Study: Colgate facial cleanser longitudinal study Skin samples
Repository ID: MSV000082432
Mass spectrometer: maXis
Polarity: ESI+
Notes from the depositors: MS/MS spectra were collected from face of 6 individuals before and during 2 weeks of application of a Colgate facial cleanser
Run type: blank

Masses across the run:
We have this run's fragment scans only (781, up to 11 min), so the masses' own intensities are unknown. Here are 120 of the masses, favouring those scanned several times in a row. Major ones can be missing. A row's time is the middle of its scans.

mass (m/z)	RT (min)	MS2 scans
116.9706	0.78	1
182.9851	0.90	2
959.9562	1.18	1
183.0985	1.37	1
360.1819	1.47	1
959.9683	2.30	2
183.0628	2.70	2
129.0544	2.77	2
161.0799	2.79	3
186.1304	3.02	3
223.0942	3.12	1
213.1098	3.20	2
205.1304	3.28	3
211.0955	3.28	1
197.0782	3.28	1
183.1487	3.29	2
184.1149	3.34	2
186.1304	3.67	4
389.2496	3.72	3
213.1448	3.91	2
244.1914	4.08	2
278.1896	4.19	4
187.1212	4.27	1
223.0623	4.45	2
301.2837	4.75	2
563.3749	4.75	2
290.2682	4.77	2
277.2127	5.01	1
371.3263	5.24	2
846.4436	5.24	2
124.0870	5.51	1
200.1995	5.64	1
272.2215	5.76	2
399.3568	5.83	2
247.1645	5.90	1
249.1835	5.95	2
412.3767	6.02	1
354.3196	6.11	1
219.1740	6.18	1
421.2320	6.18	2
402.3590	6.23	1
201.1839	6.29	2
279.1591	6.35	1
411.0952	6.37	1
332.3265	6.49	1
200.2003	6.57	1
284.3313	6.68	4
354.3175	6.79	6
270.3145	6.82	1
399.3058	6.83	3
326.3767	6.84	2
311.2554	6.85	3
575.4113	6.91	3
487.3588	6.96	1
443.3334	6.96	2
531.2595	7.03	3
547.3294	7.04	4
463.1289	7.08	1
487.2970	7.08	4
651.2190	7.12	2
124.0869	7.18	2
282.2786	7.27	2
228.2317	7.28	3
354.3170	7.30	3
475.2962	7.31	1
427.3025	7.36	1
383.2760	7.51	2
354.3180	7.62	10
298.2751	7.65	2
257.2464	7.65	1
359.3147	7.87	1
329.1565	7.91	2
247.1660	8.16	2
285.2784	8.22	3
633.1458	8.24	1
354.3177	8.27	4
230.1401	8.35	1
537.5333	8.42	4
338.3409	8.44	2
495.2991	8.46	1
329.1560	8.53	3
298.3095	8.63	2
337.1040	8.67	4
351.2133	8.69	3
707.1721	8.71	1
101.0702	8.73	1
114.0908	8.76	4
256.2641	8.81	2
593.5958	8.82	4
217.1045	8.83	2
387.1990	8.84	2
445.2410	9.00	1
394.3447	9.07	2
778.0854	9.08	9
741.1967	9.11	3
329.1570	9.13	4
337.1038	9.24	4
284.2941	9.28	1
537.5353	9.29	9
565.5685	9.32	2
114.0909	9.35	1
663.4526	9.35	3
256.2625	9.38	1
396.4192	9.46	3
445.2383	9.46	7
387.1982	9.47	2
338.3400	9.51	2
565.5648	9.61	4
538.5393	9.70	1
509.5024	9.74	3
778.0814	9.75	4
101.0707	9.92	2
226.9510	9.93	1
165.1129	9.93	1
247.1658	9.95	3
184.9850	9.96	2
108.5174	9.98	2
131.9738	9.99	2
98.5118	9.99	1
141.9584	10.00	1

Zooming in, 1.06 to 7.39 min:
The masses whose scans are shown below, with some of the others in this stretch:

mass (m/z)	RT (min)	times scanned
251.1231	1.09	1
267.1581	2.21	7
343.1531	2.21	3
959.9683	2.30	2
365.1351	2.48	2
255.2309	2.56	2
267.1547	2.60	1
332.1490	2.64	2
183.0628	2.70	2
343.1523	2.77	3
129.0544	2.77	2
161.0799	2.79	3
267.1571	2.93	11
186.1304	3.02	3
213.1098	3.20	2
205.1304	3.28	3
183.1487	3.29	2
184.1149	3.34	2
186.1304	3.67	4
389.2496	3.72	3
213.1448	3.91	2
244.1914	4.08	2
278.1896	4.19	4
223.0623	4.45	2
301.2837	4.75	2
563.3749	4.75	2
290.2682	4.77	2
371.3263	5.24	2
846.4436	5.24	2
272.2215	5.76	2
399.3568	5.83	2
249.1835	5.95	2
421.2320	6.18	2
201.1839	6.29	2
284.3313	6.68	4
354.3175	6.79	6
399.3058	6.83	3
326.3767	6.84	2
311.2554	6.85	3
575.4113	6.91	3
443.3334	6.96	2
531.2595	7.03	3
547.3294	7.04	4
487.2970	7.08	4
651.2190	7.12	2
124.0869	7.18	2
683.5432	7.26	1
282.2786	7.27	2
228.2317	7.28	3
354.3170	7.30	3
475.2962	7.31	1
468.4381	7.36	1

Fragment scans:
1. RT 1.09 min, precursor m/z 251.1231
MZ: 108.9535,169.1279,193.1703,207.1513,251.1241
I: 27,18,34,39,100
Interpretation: Best ion formula, uncertain: C12H20NaO4+. This scan alone may not settle the call.

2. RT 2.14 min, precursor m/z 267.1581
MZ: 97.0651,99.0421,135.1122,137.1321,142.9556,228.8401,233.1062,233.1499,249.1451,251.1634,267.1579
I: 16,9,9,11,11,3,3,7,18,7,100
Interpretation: Best ion formula, uncertain: C15H23O4+. This scan alone may not settle the call.

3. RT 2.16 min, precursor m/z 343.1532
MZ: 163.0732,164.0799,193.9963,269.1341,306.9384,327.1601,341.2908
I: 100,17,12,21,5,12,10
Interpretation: The ion is C20H23O5+. This scan alone may not settle the call. Some main peaks are unassigned, so the spectrum may be mixed.

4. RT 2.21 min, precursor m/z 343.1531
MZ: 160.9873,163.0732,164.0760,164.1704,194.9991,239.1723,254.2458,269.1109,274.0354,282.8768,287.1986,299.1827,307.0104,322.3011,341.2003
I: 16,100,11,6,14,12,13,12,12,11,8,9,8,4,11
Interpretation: Best ion formula, uncertain: C20H23O5+. Some main peaks are unassigned, so the spectrum may be mixed.

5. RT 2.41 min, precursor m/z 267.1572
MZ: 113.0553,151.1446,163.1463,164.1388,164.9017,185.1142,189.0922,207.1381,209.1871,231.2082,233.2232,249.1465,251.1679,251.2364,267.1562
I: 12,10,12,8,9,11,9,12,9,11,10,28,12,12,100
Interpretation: Best ion formula, uncertain: C15H23O4+. This scan alone may not settle the call.

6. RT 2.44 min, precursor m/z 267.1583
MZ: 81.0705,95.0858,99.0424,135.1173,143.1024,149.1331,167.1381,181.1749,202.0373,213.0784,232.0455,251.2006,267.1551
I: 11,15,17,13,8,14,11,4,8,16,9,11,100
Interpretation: Mass differences fit C5H8O4 to 135.1173. Low-mass fragments fit 149.1331 C11H17+, 135.1173 C10H15+, 95.0858 C7H11+, 81.0705 C6H9+.

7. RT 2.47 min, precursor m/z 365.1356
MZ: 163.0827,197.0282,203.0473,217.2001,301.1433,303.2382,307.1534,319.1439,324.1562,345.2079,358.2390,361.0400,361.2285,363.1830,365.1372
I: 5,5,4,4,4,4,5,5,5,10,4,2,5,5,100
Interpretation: Best ion formula, uncertain: C20H22NaO5+. This ion alone may not settle the call.

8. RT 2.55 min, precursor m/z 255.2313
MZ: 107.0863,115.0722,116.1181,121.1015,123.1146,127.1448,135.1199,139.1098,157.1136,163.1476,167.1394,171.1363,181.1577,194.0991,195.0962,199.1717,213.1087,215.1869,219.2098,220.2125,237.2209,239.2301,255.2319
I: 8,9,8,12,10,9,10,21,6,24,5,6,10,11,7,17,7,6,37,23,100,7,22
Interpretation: Ion C16H31O2+, likely [M+H]+ of C16H30O2; structure open. Estimated probability 0.81.
Annotated peaks:
107.0863: C8H11+
121.1015: C9H13+
171.1363: C10H19O2+
181.1577: C12H21O+
219.2098: C16H27+
237.2209: C16H29O+
255.2319: C16H31O2+ precursor

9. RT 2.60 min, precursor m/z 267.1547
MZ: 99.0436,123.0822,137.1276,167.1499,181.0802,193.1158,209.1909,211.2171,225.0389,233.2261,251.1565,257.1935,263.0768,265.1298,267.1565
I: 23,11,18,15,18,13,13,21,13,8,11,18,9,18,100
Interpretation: The ion is C13H24NaO4+. This scan alone may not settle the call. Some main peaks are unassigned, so the spectrum may be mixed.

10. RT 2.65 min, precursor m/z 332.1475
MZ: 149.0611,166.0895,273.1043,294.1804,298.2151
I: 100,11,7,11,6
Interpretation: Best ion formula, uncertain: C18H22NO5+. This scan alone may not settle the call.

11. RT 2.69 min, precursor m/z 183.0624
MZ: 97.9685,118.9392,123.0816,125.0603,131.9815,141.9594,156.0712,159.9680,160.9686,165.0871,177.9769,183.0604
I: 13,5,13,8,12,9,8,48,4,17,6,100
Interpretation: Reads as inorganic or metal-containing ion. This scan alone may not settle the call. Estimated probability 0.60.

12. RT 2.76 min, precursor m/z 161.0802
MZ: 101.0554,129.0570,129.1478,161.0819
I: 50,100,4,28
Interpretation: Ion C7H13O4+, likely [M+H]+ of C7H12O4; structure open. Some main peaks are unassigned, so the spectrum may be mixed.

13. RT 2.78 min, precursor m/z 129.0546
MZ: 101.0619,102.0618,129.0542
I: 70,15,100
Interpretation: Best ion formula, uncertain: C6H9O3+. This scan alone may not settle the call.

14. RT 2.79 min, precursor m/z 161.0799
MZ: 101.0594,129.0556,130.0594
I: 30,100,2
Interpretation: Ion C7H13O4+, likely [M+H]+ of C7H12O4; structure open. Estimated probability 0.86.
Annotated peaks:
101.0594: C5H9O2+
129.0556: C6H9O3+

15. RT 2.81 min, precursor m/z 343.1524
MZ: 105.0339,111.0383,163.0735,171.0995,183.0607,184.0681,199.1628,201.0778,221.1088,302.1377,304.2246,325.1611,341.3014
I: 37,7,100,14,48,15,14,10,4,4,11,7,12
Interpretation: Best ion formula, uncertain: C20H23O5+. This scan alone may not settle the call. Some main peaks are unassigned, so the spectrum may be mixed.

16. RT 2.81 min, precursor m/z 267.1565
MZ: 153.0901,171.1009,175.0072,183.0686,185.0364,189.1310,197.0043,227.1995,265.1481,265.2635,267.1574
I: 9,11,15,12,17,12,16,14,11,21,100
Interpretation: Best ion formula, uncertain: C15H23O4+. This scan alone may not settle the call.

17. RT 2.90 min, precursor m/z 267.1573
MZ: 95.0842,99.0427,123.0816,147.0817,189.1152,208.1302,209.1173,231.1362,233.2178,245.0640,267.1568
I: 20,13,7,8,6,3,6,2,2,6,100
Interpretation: Best ion formula, uncertain: C15H23O4+. This scan alone may not settle the call. Estimated probability 0.76.
Annotated peaks:
95.0842: C7H11+
99.0427: C5H7O2+
123.0816: C8H11O+
209.1173: C12H17O3+
231.1362: C15H19O2+
267.1568: C15H23O4+ precursor
Candidates for C15H22O4 [M+H]+, with the chance of each:
31% CC1=COC2OC3(C)CCC4C(C)CCC1C24OO3
4% 1alpha,15-Dihydroxymarasmene, CC1(C)CCC(O)C23C(O)OC4OCC(=CCC12)C43
65% not listed

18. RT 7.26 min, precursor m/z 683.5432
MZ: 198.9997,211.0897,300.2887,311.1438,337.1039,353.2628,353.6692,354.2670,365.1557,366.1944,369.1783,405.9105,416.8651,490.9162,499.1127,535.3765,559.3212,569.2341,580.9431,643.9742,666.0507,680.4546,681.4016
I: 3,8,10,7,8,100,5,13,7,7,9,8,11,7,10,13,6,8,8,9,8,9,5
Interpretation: Tentatively the lipid MG 16:0 (C19H38O4, [2M+Na]+). This ion alone may not settle the call. Estimated probability 0.60.
Annotated peaks:
353.2628: C19H38NaO4+

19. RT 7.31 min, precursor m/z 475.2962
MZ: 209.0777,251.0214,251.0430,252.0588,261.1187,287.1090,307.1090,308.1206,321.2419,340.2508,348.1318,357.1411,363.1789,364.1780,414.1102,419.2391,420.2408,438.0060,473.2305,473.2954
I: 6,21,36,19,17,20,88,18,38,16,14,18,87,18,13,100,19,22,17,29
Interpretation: The ion is C28H44O4P+. This scan alone may not settle the call. Some main peaks are unassigned, so the spectrum may be mixed.

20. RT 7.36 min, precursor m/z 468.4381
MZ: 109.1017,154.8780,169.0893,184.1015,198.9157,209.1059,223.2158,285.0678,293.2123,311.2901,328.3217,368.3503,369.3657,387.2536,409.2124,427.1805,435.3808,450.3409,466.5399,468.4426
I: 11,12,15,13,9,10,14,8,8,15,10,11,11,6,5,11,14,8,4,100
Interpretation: Best ion formula, uncertain: C29H58NO3+. This scan alone may not settle the call.

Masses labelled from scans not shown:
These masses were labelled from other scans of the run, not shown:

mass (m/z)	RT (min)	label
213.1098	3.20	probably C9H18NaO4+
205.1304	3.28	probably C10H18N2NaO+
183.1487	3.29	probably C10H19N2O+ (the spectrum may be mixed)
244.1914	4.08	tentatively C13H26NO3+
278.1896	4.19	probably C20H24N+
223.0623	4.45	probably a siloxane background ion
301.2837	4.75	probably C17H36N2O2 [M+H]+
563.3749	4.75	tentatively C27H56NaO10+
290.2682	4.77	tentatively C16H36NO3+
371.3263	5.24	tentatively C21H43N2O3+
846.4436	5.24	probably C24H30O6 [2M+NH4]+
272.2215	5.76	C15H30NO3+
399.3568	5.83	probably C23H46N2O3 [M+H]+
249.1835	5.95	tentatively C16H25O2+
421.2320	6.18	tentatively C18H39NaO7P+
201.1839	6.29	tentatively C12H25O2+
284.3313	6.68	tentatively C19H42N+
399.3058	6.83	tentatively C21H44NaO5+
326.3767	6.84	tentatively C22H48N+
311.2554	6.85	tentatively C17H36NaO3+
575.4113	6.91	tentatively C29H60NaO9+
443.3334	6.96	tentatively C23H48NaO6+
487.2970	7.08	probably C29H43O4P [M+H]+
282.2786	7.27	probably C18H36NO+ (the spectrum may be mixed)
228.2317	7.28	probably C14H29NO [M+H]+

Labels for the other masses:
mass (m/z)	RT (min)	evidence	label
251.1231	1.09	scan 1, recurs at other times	tentatively C12H20NaO4+ (perhaps background, or a peak's tail)
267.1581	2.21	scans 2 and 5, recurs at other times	tentatively C15H23O4+ (perhaps background, or a peak's tail)
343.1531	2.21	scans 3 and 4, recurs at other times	probably C20H23O5+ (the spectrum may be mixed) (perhaps background, or a peak's tail)
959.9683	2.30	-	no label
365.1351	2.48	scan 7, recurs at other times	tentatively C20H22NaO5+ (perhaps background, or a peak's tail)
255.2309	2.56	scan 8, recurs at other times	probably C16H30O2 [M+H]+ (perhaps background, or a peak's tail)
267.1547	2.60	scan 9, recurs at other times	probably C13H24NaO4+ (the spectrum may be mixed) (perhaps background, or a peak's tail)
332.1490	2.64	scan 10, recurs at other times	tentatively C18H22NO5+ (perhaps background, or a peak's tail)
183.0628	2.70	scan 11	probably an inorganic or metal-containing ion
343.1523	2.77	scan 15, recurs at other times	tentatively C20H23O5+ (the spectrum may be mixed) (perhaps background, or a peak's tail)
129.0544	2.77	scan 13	tentatively C6H9O3+
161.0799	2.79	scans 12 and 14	probably C7H12O4 [M+H]+ (the spectrum may be mixed)
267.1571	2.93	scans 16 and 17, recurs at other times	tentatively C15H23O4+ (perhaps background, or a peak's tail)
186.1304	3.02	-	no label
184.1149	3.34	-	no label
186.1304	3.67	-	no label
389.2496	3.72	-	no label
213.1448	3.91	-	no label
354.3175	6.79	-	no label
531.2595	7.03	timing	probably [M+2Na-H]+ of the molecule that gives 487.2970 (C29H43O4P)
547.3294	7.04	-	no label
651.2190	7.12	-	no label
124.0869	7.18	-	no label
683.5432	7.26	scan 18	tentatively MG 16:0, C19H38O4 [2M+Na]+
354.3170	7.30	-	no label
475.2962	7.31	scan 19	probably C28H44O4P+ (the spectrum may be mixed)
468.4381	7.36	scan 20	tentatively C29H58NO3+

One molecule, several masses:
- At 7.08 min, 2 masses probably come from one molecule, C29H43O4P: 487.2970 [M+H]+ and 531.2595 [M+2Na-H]+.